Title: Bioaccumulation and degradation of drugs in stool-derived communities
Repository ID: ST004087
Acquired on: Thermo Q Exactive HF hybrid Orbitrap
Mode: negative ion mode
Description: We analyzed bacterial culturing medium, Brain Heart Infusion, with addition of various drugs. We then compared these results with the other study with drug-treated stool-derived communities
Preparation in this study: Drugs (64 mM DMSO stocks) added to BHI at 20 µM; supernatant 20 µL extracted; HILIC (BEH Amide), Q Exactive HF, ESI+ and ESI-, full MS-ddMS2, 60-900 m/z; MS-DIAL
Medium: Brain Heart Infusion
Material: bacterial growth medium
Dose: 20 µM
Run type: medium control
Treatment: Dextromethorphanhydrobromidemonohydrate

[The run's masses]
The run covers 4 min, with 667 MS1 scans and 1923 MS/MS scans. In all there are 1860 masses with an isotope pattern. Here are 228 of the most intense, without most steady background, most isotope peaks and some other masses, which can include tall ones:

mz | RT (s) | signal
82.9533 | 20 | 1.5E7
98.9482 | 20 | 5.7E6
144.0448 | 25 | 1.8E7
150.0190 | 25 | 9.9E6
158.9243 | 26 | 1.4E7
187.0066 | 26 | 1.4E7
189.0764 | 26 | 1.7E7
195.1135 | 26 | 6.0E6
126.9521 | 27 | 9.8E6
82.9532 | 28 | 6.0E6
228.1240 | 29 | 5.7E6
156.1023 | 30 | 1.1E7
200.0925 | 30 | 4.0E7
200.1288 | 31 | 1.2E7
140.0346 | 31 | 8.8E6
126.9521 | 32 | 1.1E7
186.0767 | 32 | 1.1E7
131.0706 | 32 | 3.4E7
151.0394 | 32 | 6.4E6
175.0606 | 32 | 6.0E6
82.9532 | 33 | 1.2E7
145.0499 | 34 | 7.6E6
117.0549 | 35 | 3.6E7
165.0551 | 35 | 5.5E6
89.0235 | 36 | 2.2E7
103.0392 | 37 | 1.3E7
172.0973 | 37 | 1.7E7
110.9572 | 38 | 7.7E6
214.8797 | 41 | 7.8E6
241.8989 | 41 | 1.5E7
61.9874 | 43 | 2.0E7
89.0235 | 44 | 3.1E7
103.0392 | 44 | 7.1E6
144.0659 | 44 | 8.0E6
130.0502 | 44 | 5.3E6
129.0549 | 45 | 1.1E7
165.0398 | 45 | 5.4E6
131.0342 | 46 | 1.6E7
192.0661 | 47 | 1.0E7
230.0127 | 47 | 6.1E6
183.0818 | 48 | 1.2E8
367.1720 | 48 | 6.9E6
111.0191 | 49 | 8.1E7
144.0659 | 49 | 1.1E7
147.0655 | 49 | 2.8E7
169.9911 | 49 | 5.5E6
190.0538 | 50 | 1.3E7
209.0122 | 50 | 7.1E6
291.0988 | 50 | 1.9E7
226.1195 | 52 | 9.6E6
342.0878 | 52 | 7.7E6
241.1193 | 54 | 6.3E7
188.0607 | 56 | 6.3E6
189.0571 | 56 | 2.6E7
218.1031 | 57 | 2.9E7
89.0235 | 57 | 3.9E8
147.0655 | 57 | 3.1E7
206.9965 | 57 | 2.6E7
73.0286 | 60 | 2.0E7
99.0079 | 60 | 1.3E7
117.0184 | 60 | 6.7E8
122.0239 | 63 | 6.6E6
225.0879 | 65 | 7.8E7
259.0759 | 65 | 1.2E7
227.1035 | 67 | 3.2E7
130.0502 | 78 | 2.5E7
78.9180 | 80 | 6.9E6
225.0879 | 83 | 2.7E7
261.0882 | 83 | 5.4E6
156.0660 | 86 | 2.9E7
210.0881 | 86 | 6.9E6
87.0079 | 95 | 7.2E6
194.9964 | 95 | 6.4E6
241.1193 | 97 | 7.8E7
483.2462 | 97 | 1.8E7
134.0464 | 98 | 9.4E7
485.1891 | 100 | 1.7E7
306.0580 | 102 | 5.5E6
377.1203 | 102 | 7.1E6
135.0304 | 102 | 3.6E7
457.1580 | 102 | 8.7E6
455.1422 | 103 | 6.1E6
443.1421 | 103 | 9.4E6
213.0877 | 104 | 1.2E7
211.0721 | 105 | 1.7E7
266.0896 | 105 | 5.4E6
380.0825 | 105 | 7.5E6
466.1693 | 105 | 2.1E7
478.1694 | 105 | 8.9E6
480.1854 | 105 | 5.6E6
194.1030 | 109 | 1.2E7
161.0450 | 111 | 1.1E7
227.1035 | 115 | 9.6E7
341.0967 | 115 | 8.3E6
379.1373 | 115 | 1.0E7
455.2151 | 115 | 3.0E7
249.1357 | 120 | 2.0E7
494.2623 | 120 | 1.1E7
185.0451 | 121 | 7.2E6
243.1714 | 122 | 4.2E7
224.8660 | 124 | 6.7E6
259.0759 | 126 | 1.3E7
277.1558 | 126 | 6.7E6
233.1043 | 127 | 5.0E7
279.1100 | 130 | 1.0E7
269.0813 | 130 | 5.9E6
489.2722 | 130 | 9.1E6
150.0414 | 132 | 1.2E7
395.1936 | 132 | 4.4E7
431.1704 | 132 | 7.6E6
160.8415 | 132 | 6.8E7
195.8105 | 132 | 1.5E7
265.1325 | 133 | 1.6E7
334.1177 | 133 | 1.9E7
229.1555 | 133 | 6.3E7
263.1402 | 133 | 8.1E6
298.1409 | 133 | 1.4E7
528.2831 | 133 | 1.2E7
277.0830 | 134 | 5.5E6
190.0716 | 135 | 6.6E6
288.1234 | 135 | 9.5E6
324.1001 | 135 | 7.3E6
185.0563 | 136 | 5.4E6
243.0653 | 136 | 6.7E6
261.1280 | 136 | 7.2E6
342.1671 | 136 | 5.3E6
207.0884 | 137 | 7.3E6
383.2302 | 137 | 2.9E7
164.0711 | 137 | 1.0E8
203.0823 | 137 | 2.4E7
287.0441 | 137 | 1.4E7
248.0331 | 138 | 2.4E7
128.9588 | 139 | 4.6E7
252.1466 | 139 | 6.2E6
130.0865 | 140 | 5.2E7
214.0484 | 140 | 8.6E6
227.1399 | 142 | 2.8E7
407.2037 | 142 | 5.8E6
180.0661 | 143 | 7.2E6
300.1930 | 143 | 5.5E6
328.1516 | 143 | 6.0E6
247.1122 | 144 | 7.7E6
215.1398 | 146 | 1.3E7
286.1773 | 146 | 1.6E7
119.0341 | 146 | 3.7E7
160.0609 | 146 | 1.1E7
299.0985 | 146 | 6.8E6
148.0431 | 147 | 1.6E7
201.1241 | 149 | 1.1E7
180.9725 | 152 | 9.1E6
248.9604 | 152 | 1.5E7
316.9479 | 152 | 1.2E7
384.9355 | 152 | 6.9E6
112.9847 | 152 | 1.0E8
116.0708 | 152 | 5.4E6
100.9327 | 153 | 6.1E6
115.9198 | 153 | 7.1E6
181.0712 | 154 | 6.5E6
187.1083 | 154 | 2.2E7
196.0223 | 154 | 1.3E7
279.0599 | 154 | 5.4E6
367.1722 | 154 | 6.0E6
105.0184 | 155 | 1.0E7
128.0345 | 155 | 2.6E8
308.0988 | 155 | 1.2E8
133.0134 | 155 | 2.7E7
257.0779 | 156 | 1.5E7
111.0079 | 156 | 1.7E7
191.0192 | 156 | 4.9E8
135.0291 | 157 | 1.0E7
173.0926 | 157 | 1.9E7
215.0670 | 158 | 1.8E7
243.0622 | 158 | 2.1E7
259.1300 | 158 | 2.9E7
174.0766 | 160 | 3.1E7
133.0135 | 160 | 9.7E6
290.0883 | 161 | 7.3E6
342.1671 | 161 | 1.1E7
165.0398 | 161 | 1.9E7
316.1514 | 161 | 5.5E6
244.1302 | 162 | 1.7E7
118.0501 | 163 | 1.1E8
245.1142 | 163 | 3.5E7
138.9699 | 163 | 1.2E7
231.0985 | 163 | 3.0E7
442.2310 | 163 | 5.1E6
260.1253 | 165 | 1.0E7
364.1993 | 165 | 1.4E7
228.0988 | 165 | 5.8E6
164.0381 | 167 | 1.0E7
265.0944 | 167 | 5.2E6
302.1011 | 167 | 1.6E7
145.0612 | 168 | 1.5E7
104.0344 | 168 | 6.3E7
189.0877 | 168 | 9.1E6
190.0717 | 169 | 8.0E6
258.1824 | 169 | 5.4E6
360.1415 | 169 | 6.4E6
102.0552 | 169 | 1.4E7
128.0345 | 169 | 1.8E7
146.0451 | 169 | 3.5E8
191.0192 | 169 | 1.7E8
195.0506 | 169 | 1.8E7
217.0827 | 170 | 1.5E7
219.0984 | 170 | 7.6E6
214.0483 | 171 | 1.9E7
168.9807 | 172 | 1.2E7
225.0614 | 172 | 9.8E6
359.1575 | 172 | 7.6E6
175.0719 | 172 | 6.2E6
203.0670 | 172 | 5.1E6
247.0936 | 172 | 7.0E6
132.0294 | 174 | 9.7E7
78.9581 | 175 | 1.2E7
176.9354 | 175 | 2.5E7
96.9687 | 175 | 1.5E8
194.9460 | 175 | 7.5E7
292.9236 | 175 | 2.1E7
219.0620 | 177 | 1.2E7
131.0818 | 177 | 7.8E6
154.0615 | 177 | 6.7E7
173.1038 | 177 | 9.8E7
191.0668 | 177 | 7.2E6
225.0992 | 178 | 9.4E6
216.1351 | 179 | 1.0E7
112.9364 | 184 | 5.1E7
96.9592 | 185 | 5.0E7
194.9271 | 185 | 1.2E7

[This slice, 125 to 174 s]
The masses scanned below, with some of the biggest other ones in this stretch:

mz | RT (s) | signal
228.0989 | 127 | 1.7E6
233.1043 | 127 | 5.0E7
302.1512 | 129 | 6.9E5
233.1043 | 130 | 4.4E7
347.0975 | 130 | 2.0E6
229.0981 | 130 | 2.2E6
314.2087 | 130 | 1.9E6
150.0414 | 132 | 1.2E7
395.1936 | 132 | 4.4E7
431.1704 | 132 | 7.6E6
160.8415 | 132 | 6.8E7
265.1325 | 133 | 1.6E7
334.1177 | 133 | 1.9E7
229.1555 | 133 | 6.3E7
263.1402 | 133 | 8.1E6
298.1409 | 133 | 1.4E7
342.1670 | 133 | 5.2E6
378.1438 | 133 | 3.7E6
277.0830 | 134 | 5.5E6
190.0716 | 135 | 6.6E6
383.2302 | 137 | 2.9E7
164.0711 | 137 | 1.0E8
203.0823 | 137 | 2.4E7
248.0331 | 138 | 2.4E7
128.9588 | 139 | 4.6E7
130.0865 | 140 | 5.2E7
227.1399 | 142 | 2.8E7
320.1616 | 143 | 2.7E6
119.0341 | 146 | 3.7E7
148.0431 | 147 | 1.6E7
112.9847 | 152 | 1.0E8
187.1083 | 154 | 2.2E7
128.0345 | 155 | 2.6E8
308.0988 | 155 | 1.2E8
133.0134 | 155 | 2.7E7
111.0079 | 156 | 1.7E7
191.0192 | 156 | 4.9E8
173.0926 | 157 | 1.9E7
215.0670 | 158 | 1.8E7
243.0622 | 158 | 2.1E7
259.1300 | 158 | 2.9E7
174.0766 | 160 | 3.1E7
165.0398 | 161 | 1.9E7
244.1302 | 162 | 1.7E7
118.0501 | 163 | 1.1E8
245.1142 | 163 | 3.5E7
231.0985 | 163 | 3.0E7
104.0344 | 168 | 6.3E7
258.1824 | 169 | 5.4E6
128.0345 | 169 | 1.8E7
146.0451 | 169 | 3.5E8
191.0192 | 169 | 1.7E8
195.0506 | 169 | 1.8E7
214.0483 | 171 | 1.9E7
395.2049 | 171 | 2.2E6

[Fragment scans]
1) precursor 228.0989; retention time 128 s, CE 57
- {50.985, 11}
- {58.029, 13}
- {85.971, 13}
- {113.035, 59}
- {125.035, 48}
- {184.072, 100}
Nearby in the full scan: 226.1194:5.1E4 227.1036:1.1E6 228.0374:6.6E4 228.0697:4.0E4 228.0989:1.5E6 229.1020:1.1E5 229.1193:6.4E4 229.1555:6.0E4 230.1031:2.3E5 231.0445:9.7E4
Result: C9H14N3O4-; most likely C9H15N3O4 as [M-H]-. No structure assigned.
Structure candidates for C9H15N3O4 [M-H]-, most likely first:
3-[5-(1-hydroxyethyl)-3,6-dioxopiperazin-2-yl]propanamide, CC(O)C1NC(=O)C(CCC(N)=O)NC1=O (in silico), p=8%
CC1NC(=O)CNC(=O)C(C(C)O)NC1=O (in silico), p=3%
none of these, p=89%
Peak assignments:
58.029 C2H4NO-
113.035 C4H5N2O2-
125.035 C5H5N2O2-
184.072 C7H10N3O3-

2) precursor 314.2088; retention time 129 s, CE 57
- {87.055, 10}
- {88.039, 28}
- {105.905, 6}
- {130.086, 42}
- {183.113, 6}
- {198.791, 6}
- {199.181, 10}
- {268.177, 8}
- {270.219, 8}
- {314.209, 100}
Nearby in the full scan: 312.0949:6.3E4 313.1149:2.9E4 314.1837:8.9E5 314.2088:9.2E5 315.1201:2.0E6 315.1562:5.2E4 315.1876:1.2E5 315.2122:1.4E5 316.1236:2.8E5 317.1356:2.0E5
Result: C15H28N3O4-; most likely C15H29N3O4 as [M-H]-. No structure assigned.
Structure candidates for C15H29N3O4 [M-H]-, most likely first:
Ala-Leu-Leu, CC(C)CC(NC(=O)C(CC(C)C)NC(=O)C(C)N)C(=O)O, p=20%
Ala-Ile-Ile, CCC(C)C(NC(=O)C(NC(=O)C(C)N)C(C)CC)C(=O)O, p=7%
Ala-Leu-Ile, CCC(C)C(NC(=O)C(CC(C)C)NC(=O)C(C)N)C(=O)O, p=7%
Ala-Ile-Leu, CCC(C)C(NC(=O)C(C)N)C(=O)NC(CC(C)C)C(=O)O, p=6%
none of these, p=60%
Peak assignments:
87.055 C3H7N2O-
88.039 C3H6NO2-
130.086 C6H12NO2-
183.113 C9H15N2O2-
199.181 C11H23N2O-
270.219 C14H28N3O2-
314.209 C15H28N3O4- (precursor)

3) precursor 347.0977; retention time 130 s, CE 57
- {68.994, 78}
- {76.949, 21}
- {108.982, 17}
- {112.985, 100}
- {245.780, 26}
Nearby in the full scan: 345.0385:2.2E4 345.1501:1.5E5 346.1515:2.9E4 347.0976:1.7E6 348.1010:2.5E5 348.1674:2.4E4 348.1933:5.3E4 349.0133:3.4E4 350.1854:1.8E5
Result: The ion is C13H16N4NaO6-. This ion alone may not settle the call.
Peak assignments:
68.994 CH2NaO2-
112.985 C2H2NaO4-

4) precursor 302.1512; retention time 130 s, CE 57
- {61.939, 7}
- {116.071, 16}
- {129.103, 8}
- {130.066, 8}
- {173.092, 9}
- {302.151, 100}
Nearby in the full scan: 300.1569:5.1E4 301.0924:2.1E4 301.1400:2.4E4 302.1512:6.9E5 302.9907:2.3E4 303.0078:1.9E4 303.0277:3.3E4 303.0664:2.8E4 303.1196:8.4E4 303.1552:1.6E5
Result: C16H20N3O3-; most likely C16H21N3O3 as [M-H]-. No structure assigned. Likely class: Carboxylic acids and derivatives.
Structure candidates for C16H21N3O3 [M-H]-, most likely first:
tryptophylvaline, CC(C)C(NC(=O)C(N)Cc1c[nH]c2ccccc12)C(=O)O, p=37%
Val-trp, CC(C)C(N)C(=O)NC(Cc1c[nH]c2ccccc12)C(=O)O, p=15%
CC(C)C(N)C(=O)OC(=O)C(N)Cc1c[nH]c2ccccc12, p=9%
CCCN(CC(=O)O)C(=O)C(N)Cc1c[nH]c2ccccc12, p=7%
CN(C(=O)C(N)Cc1c[nH]c2ccccc12)C(C)(C)C(=O)O, p=6%
none of these, p=26%
Peak assignments:
116.071 C5H10NO2-
129.103 C6H13N2O-
130.066 C9H8N-
173.092 C7H13N2O3-
302.151 C16H20N3O3- (precursor)

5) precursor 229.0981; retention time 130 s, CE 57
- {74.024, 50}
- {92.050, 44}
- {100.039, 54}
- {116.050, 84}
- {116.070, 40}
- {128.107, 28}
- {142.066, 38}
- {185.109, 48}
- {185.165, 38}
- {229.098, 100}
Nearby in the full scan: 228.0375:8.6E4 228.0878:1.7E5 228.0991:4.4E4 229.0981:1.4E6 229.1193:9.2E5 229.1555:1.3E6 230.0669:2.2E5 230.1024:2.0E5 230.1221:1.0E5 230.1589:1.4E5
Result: Formula C13H14N2O2, ion [M-H]-. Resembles Tetrahydroharman-3-carboxylic acid (CC1NC(C(=O)O)Cc2c1[nH]c1ccccc21) but not peak for peak; possibly an isomer.
Peak assignments:
74.024 C2H4NO2-
92.050 C6H6N-
100.039 C4H6NO2-
116.050 C8H6N-
142.066 C10H8N-
185.109 C12H13N2-
229.098 C13H13N2O2- (precursor)

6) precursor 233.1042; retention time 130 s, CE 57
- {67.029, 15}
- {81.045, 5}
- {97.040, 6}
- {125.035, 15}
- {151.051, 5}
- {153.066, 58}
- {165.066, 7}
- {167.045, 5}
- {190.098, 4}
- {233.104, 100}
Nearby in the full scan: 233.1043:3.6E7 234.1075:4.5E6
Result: Level 2: Cyclo(his-pro) | C11H14N4O2 | [M-H]- | O=C1NC(Cc2cnc[nH]2)C(=O)N2CCCC12 Regioisomers cannot be ruled out by MS2.
Peak assignments:
67.029 C3H3N2-
81.045 C4H5N2- from *Cc1cnc[nH]1
97.040 C4H5N2O-
125.035 C5H5N2O2-
151.051 C7H7N2O2- from *C1NC(=O)C2CCCN2C1=O
153.066 C7H9N2O2- from *C1NC(=O)C2CCCN2C1=O
165.066 C8H9N2O2- from *CC1NC(=O)C2CCCN2C1=O
190.098 C10H12N3O-
233.104 C11H13N4O2- (precursor)

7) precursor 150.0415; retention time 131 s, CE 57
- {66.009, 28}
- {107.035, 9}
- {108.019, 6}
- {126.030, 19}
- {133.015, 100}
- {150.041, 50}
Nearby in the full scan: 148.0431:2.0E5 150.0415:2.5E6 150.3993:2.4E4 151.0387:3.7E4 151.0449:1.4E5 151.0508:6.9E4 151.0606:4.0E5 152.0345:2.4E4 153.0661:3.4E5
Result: C5H5N5O, seen as [M-H]-. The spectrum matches guanine, N=c1nc(O)c2nc[nH]c2[nH]1 (MSI level 2). No standard was run, so an isomer is possible. Compound class: Organoheterocyclic compounds > Imidazopyrimidines.
Peak assignments:
107.035 C4H3N4-
108.019 C4H2N3O-
150.041 C5H4N5O- (precursor)

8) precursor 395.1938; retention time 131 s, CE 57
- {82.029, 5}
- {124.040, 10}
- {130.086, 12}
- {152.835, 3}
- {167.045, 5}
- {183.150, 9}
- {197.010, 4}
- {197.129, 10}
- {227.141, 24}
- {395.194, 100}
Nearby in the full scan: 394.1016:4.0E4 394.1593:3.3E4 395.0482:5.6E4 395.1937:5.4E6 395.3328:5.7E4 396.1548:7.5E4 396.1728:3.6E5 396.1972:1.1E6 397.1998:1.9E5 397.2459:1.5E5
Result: C18H27N4O6-; most likely C18H28N4O6 as [M-H]-. No structure assigned.
Structure candidates for C18H28N4O6 [M-H]-, most likely first:
CCC(C)C(NC(=O)C1CCCN1C(=O)CNC(=O)C1CCC(=O)N1)C(=O)O (in silico), p=10%
CC(C)CC(NC(=O)C1CCCN1C(=O)CNC(=O)C1CCC(=O)N1)C(=O)O (in silico), p=7%
none of these, p=83%
Peak assignments:
82.029 C4H4NO-
124.040 C6H6NO2-
130.086 C6H12NO2-
167.045 C7H7N2O3-
183.150 C10H19N2O-
197.129 C10H17N2O2-
395.194 C18H27N4O6- (precursor)

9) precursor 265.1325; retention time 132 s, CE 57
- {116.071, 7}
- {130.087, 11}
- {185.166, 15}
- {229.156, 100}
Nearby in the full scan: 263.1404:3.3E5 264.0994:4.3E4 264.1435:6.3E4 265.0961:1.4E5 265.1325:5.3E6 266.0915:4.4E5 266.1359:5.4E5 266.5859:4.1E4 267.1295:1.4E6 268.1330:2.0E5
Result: C11H22ClN2O3-; most likely C11H22N2O3 as [M+Cl]-. No structure assigned. Likely class: Carboxylic acids and derivatives.
Structure candidates for C11H22N2O3 [M+Cl]-, most likely first:
Valylleucine, CC(C)CC(NC(=O)C(N)C(C)C)C(=O)O, p=27%
ValylIsoleucine, CCC(C)C(NC(=O)C(N)C(C)C)C(=O)O, p=14%
Leucylvaline, CC(C)CC(N)C(=O)NC(C(=O)O)C(C)C, p=4%
none of these, p=55%
Peak assignments:
116.071 C5H10NO2-
130.087 C6H12NO2-
185.166 C10H21N2O-
229.156 C11H21N2O3-

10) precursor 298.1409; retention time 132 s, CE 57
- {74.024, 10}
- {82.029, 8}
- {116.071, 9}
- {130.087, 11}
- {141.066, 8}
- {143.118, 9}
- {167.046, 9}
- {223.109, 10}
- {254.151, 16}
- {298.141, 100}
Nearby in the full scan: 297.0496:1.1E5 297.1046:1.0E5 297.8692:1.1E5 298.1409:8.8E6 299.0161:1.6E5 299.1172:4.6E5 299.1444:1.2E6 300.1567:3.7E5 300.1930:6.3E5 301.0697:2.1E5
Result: The ion is C13H20N3O5-.
Peak assignments:
74.024 C2H4NO2-
82.029 C4H4NO-
116.071 C5H10NO2-
130.087 C6H12NO2-
141.066 C6H9N2O2-
143.118 C7H15N2O-
167.046 C7H7N2O3-
223.109 C11H15N2O3-
254.151 C12H20N3O3-
298.141 C13H20N3O5- (precursor)

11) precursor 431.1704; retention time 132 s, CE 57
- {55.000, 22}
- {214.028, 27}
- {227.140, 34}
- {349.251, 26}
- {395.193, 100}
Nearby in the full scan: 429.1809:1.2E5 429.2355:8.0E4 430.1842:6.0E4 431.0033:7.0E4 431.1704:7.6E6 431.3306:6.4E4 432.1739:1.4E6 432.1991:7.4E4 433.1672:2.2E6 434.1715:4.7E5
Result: Appears at about the same time as scan 8, and the two masses fit one molecule, C18H28N4O6, as [M-H]- there and [M+Cl]- here. That would make the ion C18H28ClN4O6-.
Peak assignments:
227.140 C11H19N2O3-
395.193 C18H27N4O6-

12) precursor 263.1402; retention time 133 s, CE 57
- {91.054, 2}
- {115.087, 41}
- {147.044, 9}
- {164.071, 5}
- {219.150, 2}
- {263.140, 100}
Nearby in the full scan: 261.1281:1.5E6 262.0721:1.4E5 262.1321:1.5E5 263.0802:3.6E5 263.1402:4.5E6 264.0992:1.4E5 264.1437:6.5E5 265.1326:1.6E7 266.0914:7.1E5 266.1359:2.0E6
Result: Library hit: Valylphenylalanine; C14H20N2O3; [M-H]-; CC(C)C(N)C(=O)NC(Cc1ccccc1)C(=O)O. Regioisomers cannot be ruled out by MS2. (Carboxylic acids and derivatives).
Peak assignments:
91.054 C7H7- from *Cc1ccccc1
115.087 C5H11N2O- from *NC(=O)C(N)C(C)C
147.044 C9H7O2- from *C(Cc1ccccc1)C(=O)O
164.071 C9H10NO2- from *NC(Cc1ccccc1)C(=O)O
219.150 C13H19N2O-
263.140 C14H19N2O3- (precursor)

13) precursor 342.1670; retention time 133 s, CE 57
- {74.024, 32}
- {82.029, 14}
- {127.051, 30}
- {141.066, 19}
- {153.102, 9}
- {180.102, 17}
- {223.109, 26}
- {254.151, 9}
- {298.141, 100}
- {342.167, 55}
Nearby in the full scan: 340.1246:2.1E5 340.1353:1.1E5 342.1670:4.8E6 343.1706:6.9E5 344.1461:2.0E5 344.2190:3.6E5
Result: C15H24N3O6-; most likely C15H25N3O6 as [M-H]-. No structure assigned.
Structure candidates for C15H25N3O6 [M-H]-, most likely first:
CC(C)CC(NC(=O)C1CCC(=O)N1)C(=O)NC(C(=O)O)C(C)O (in silico), p=6%
CCC(C)C(NC(=O)C1CCC(=O)N1)C(=O)NC(C(=O)O)C(C)O (in silico), p=5%
none of these, p=89%
Peak assignments:
74.024 C2H4NO2-
82.029 C4H4NO-
127.051 C5H7N2O2-
141.066 C6H9N2O2-
153.102 C8H13N2O-
180.102 C10H14NO2-
223.109 C11H15N2O3-
298.141 C13H20N3O5-
342.167 C15H24N3O6- (precursor)

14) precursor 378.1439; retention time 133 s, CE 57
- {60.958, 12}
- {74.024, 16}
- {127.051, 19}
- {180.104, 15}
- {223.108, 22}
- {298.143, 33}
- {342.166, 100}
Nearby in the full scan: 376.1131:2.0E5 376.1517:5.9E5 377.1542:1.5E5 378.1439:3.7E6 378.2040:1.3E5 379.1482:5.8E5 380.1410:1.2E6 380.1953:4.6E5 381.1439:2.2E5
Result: Appears at about the same time as scan 13, and the two masses fit one molecule, C15H25N3O6, as [M-H]- there and [M+Cl]- here. So this ion is probably C15H25ClN3O6-.
Peak assignments:
74.024 C2H4NO2-
127.051 C5H7N2O2-
342.166 C15H24N3O6-

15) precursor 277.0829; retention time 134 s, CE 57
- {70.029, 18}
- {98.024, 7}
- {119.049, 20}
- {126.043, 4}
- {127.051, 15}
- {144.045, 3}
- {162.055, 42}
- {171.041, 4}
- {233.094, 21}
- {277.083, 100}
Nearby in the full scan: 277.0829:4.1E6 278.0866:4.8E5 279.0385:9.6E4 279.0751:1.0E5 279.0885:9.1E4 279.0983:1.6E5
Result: The ion is C13H13N2O5-. Likely class: Carboxylic acids and derivatives.
Peak assignments:
70.029 C3H4NO-
98.024 C4H4NO2-
119.049 C8H7O-
127.051 C5H7N2O2-
144.045 C9H6NO-
162.055 C9H8NO2-
171.041 C6H7N2O4-
233.094 C12H13N2O3-
277.083 C13H13N2O5- (precursor)

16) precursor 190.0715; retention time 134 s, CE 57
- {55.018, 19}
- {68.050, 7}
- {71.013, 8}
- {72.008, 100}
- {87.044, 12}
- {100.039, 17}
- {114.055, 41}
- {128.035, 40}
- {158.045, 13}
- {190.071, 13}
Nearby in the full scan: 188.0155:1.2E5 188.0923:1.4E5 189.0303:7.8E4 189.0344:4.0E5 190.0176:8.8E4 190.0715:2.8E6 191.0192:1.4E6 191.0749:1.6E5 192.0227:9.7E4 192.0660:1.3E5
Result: C7H12NO5-; most likely C7H13NO5 as [M-H]-. No structure assigned. Likely class: Carboxylic acids and derivatives.
Structure candidates for C7H13NO5 [M-H]-, most likely first:
COC(=O)C(C)NC(CO)C(=O)O (in silico), p=7%
COC(=O)C(CO)NC(C)C(=O)O (in silico), p=3%
none of these, p=90%
Peak assignments:
55.018 C3H3O-
68.050 C4H6N-
71.013 C3H3O2-
72.008 C2H2NO2-
87.044 C4H7O2-
100.039 C4H6NO2-
114.055 C5H8NO2-
128.035 C5H6NO3-
158.045 C6H8NO4-
190.071 C7H12NO5- (precursor)

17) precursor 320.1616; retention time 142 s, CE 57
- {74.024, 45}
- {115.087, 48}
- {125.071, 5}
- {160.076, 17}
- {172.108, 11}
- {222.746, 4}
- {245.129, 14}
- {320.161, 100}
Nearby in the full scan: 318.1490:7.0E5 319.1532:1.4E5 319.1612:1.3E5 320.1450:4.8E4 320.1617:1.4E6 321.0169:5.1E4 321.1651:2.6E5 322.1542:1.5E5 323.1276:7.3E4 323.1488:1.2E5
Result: Likely Val-Phe-Gly, CC(C)C(N)C(=O)NC(Cc1ccccc1)C(=O)NCC(=O)O or a close isomer (C16H23N3O4, [M-H]-). Likely class: Polypeptides.
Peak assignments:
74.024 C2H4NO2-
115.087 C5H11N2O-
125.071 C6H9N2O-
160.076 C10H10NO-
172.108 C7H14N3O2-
245.129 C14H17N2O2-
320.161 C16H22N3O4- (precursor)

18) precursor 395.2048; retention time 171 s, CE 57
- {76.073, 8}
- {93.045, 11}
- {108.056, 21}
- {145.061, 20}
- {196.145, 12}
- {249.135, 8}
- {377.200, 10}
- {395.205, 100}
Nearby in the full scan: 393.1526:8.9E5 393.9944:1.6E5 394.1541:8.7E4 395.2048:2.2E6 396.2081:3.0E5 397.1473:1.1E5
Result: The ion is C17H27N6O5-. Likely class: Polypeptides.
Peak assignments:
93.045 C5H5N2-
108.056 C5H6N3-
145.061 C5H9N2O3-
196.145 C10H18N3O-
249.135 C12H17N4O2-
395.205 C17H27N6O5- (precursor)

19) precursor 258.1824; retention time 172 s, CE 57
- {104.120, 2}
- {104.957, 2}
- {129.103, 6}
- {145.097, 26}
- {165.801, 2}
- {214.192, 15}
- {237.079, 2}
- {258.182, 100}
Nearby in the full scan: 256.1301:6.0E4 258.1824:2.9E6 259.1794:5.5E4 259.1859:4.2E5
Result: C12H24N3O3-; most likely C12H25N3O3 as [M-H]-. No structure assigned.
Structure candidates for C12H25N3O3 [M-H]-, most likely first:
isoleucyl-lysine, CCC(C)C(N)C(=O)NC(CCCCN)C(=O)O, p=19%
leucyllysine, CC(C)CC(N)C(=O)NC(CCCCN)C(=O)O, p=12%
2-amino-6-(6-aminohexanoylamino)hexanoic acid, NCCCCCC(=O)NCCCCC(N)C(=O)O, p=4%
none of these, p=65%
Peak assignments:
104.120 C4H14N3-
129.103 C6H13N2O-
145.097 C6H13N2O2-
214.192 C11H24N3O-
258.182 C12H24N3O3- (precursor)

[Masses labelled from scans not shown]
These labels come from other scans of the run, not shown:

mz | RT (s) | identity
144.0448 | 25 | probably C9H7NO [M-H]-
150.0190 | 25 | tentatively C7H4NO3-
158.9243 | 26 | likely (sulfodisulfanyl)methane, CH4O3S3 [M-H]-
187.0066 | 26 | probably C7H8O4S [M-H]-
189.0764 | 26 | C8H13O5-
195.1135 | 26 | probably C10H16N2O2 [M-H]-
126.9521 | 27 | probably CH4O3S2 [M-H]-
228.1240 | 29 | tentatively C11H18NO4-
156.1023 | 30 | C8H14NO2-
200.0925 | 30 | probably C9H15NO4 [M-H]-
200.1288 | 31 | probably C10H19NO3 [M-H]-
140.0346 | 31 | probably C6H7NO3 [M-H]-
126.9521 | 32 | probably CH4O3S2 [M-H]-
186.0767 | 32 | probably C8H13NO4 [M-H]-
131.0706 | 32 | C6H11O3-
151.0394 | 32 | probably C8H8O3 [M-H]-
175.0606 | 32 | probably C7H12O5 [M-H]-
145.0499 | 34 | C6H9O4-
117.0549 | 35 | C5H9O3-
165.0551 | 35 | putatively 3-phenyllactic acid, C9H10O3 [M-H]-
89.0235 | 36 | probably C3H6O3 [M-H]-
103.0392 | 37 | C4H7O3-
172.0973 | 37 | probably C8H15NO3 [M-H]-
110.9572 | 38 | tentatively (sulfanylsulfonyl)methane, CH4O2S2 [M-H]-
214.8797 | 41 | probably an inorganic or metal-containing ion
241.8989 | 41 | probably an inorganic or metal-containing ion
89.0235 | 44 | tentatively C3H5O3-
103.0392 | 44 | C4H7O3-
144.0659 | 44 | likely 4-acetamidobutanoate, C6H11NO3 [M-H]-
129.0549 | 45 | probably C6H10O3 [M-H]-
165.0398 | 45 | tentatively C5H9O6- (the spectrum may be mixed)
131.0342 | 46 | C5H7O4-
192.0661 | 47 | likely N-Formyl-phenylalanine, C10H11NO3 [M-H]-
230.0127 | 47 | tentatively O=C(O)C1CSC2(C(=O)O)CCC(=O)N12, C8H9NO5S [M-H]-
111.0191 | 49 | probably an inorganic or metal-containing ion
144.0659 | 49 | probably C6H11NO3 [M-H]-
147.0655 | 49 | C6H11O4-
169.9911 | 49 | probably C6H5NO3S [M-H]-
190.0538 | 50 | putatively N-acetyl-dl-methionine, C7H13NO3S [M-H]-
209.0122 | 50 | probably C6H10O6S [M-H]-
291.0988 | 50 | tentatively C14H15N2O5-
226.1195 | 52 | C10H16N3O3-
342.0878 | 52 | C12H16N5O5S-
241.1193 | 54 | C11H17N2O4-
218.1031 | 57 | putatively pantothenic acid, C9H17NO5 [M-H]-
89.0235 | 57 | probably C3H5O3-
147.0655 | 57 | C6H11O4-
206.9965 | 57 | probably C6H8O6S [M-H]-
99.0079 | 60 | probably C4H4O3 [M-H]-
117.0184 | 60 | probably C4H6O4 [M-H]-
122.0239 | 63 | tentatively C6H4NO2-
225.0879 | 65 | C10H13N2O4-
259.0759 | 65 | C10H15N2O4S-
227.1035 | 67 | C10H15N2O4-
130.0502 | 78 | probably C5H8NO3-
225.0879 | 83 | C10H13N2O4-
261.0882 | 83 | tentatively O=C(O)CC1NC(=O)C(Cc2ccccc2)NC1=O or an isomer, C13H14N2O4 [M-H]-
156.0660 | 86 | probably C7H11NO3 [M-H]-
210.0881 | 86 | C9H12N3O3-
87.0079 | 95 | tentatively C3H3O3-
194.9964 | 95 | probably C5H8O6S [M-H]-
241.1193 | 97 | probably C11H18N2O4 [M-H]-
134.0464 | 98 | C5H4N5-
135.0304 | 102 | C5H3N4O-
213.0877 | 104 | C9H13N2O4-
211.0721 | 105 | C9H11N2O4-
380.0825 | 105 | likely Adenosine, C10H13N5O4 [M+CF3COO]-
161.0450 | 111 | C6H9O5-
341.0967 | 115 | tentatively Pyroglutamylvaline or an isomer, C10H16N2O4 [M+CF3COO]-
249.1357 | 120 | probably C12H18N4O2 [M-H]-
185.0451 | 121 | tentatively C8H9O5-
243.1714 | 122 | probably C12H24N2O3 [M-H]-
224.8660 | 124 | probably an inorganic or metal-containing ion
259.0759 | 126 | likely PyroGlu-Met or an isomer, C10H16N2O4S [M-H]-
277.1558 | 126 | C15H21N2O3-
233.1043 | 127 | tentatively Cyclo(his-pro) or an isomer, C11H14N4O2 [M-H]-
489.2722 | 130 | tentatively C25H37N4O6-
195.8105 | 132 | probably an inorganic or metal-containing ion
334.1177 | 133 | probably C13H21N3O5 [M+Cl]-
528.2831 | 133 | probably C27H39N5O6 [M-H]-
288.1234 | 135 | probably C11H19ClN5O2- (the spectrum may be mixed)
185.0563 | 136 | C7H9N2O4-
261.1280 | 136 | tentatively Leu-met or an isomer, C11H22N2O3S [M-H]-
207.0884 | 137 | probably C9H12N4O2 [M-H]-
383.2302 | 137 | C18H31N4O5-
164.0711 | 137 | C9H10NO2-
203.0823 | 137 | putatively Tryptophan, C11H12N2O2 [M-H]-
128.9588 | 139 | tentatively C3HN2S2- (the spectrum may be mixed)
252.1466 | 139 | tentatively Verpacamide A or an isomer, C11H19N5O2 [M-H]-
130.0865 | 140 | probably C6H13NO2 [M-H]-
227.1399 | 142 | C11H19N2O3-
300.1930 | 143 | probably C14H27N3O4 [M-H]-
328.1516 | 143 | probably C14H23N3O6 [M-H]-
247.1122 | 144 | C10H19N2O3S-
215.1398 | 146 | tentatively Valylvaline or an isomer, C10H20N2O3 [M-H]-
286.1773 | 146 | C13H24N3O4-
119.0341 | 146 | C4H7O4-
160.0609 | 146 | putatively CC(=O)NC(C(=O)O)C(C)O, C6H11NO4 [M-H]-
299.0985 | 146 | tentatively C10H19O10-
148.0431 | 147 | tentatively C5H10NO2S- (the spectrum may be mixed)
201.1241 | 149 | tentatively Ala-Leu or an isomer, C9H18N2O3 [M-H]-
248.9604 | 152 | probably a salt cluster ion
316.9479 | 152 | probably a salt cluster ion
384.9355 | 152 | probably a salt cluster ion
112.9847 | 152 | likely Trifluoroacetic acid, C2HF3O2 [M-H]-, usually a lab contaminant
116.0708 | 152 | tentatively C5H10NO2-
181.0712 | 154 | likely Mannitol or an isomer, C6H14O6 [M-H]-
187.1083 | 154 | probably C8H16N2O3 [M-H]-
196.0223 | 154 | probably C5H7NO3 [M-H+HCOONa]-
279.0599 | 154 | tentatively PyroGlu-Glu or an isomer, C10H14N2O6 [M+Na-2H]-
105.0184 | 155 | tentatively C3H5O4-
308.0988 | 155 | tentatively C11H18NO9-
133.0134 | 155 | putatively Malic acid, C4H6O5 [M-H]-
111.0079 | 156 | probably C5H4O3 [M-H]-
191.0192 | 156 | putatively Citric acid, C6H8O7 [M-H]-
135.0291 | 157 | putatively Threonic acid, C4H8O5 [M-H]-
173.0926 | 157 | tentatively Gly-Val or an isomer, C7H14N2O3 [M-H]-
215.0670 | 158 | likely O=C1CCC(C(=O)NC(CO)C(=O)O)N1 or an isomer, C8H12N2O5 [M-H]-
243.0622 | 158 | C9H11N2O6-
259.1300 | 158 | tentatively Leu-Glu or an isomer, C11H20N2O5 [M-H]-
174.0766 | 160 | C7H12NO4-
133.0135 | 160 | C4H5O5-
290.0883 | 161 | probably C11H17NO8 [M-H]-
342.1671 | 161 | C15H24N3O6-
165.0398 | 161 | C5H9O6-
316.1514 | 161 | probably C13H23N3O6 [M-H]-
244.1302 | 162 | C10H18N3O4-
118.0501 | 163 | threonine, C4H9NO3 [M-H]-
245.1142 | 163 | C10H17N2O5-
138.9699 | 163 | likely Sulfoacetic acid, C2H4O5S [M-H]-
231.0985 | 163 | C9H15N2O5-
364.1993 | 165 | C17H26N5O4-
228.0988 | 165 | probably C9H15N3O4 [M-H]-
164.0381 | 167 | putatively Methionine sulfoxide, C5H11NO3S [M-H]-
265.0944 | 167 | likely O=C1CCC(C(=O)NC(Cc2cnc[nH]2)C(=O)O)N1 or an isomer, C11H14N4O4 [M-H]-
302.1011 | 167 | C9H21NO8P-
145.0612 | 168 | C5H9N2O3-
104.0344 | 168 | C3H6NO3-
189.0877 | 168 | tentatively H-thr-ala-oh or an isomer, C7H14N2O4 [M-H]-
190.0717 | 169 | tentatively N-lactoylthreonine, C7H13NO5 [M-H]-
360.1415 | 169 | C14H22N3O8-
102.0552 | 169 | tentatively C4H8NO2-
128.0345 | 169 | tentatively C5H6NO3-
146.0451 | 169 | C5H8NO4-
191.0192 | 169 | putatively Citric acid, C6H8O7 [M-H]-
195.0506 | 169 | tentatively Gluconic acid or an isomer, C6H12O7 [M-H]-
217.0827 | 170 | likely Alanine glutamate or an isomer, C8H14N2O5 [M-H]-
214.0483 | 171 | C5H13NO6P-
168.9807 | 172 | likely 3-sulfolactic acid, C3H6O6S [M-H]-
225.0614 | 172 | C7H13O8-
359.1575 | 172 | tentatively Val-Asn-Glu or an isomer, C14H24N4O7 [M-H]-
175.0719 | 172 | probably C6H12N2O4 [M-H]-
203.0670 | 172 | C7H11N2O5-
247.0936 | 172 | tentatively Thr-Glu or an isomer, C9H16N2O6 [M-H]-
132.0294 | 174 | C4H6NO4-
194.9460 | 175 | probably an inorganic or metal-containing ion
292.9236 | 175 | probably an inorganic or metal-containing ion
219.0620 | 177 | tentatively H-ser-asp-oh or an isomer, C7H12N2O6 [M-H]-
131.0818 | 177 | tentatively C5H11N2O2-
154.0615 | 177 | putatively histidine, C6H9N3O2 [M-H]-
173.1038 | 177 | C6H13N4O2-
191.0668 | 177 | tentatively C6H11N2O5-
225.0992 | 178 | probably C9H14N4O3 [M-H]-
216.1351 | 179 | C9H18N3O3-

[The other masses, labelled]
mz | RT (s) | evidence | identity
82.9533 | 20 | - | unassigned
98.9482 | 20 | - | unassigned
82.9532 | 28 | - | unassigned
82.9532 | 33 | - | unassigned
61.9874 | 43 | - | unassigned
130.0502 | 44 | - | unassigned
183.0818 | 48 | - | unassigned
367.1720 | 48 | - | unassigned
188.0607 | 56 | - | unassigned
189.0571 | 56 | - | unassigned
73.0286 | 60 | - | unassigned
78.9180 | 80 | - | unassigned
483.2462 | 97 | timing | probably [2M-H]- of the molecule that gives 241.1193 (C11H18N2O4)
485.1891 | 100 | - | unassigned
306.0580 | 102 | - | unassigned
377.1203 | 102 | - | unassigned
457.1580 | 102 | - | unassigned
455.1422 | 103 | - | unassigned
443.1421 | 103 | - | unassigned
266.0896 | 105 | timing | probably [M-H]- of the molecule that gives 380.0825 (likely Adenosine)
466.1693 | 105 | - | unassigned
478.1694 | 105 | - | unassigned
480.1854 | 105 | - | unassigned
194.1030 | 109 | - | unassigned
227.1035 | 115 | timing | probably [M-H]- of the molecule that gives 341.0967 (tentatively Pyroglutamylvaline or an isomer)
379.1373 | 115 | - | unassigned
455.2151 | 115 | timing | probably [2M-H]- of the molecule that gives 341.0967 (tentatively Pyroglutamylvaline or an isomer)
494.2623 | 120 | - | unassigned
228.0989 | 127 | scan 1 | probably C9H15N3O4 [M-H]-
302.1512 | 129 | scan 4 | probably C16H21N3O3 [M-H]-
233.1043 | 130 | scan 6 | putatively Cyclo(his-pro), C11H14N4O2 [M-H]-
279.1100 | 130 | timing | probably [M+HCOO]- of the molecule that gives 233.1043 (putatively Cyclo(his-pro))
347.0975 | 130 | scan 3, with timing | probably C13H16N4NaO6-, though it may just be [M+CF3COO]- of the molecule that gives 233.1043 (putatively Cyclo(his-pro))
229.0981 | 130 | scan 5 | tentatively Tetrahydroharman-3-carboxylic acid or an isomer, C13H14N2O2 [M-H]-
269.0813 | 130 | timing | probably [M+Cl]- of the molecule that gives 233.1043 (putatively Cyclo(his-pro))
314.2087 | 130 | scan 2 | probably C15H29N3O4 [M-H]-
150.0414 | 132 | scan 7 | putatively guanine, C5H5N5O [M-H]-
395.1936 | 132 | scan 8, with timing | probably [M-H]- of the molecule that gives 431.1704 (C18H28N4O6)
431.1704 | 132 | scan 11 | probably C18H28N4O6 [M+Cl]-
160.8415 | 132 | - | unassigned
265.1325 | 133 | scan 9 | probably C11H22N2O3 [M+Cl]-
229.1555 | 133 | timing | probably [M-H]- of the molecule that gives 265.1325 (C11H22N2O3)
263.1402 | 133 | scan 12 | putatively Valylphenylalanine, C14H20N2O3 [M-H]-
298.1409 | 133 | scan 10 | C13H20N3O5-
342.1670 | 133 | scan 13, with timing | probably [M-H]- of the molecule that gives 378.1438 (C15H25N3O6)
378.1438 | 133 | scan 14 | probably C15H25N3O6 [M+Cl]-
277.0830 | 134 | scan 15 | C13H13N2O5-
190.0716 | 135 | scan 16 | probably C7H13NO5 [M-H]-
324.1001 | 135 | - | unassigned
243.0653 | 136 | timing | probably [M+Cl]- of the molecule that gives 207.0884 (C9H12N4O2)
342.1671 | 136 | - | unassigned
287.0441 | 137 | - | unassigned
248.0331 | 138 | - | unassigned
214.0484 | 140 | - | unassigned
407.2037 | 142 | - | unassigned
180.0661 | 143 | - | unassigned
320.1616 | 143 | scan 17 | likely Val-Phe-Gly or an isomer, C16H23N3O4 [M-H]-
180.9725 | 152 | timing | probably [M-H+HCOONa]- of the molecule that gives 112.9847 (likely Trifluoroacetic acid), usually a lab contaminant
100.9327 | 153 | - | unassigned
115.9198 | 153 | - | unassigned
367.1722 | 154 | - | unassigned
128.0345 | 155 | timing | probably [M-H]- of the molecule that gives 196.0223 (C5H7NO3)
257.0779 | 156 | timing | probably [M-H]- of the molecule that gives 279.0599 (tentatively PyroGlu-Glu or an isomer)
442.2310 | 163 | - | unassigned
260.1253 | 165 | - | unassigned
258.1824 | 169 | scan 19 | probably C12H25N3O3 [M-H]-
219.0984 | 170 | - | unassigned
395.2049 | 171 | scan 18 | C17H27N6O5-
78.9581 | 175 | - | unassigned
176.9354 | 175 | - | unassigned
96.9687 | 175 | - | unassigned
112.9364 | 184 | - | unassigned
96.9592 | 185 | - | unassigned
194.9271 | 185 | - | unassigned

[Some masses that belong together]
- At 97 s, 2 masses probably come from one molecule, C11H18N2O4: 241.1193 [M-H]- and 483.2462 [2M-H]-.
- At 105 s, 2 masses probably come from one molecule, likely Adenosine (C10H13N5O4): 380.0825 [M+CF3COO]- and 266.0896 [M-H]-.
- At 115 s, 3 masses probably come from one molecule, tentatively Pyroglutamylvaline or an isomer (C10H16N2O4): 341.0967 [M+CF3COO]-, 227.1035 [M-H]- and 455.2151 [2M-H]-.
- At 130 s, 3 masses probably come from one molecule, putatively Cyclo(his-pro) (C11H14N4O2): 233.1043 [M-H]-, 279.1100 [M+HCOO]- and 269.0813 [M+Cl]-.
- At 132 s, 2 masses probably come from one molecule, C18H28N4O6: 431.1704 [M+Cl]- and 395.1936 [M-H]-.
- At 133 s, 2 masses probably come from one molecule, C11H22N2O3: 265.1325 [M+Cl]- and 229.1555 [M-H]-.
- At 133 s, 2 masses probably come from one molecule, C15H25N3O6: 378.1438 [M+Cl]- and 342.1670 [M-H]-.
- At 137 s, 2 masses probably come from one molecule, C9H12N4O2: 207.0884 [M-H]- and 243.0653 [M+Cl]-.
- At 152 s, 2 masses probably come from one molecule, likely Trifluoroacetic acid (C2HF3O2), usually a lab contaminant: 112.9847 [M-H]- and 180.9725 [M-H+HCOONa]-.
- At 154 s, 2 masses probably come from one molecule, C5H7NO3: 196.0223 [M-H+HCOONa]- and 128.0345 [M-H]-.
- At 154 s, 2 masses probably come from one molecule, tentatively PyroGlu-Glu or an isomer (C10H14N2O6): 279.0599 [M+Na-2H]- and 257.0779 [M-H]-.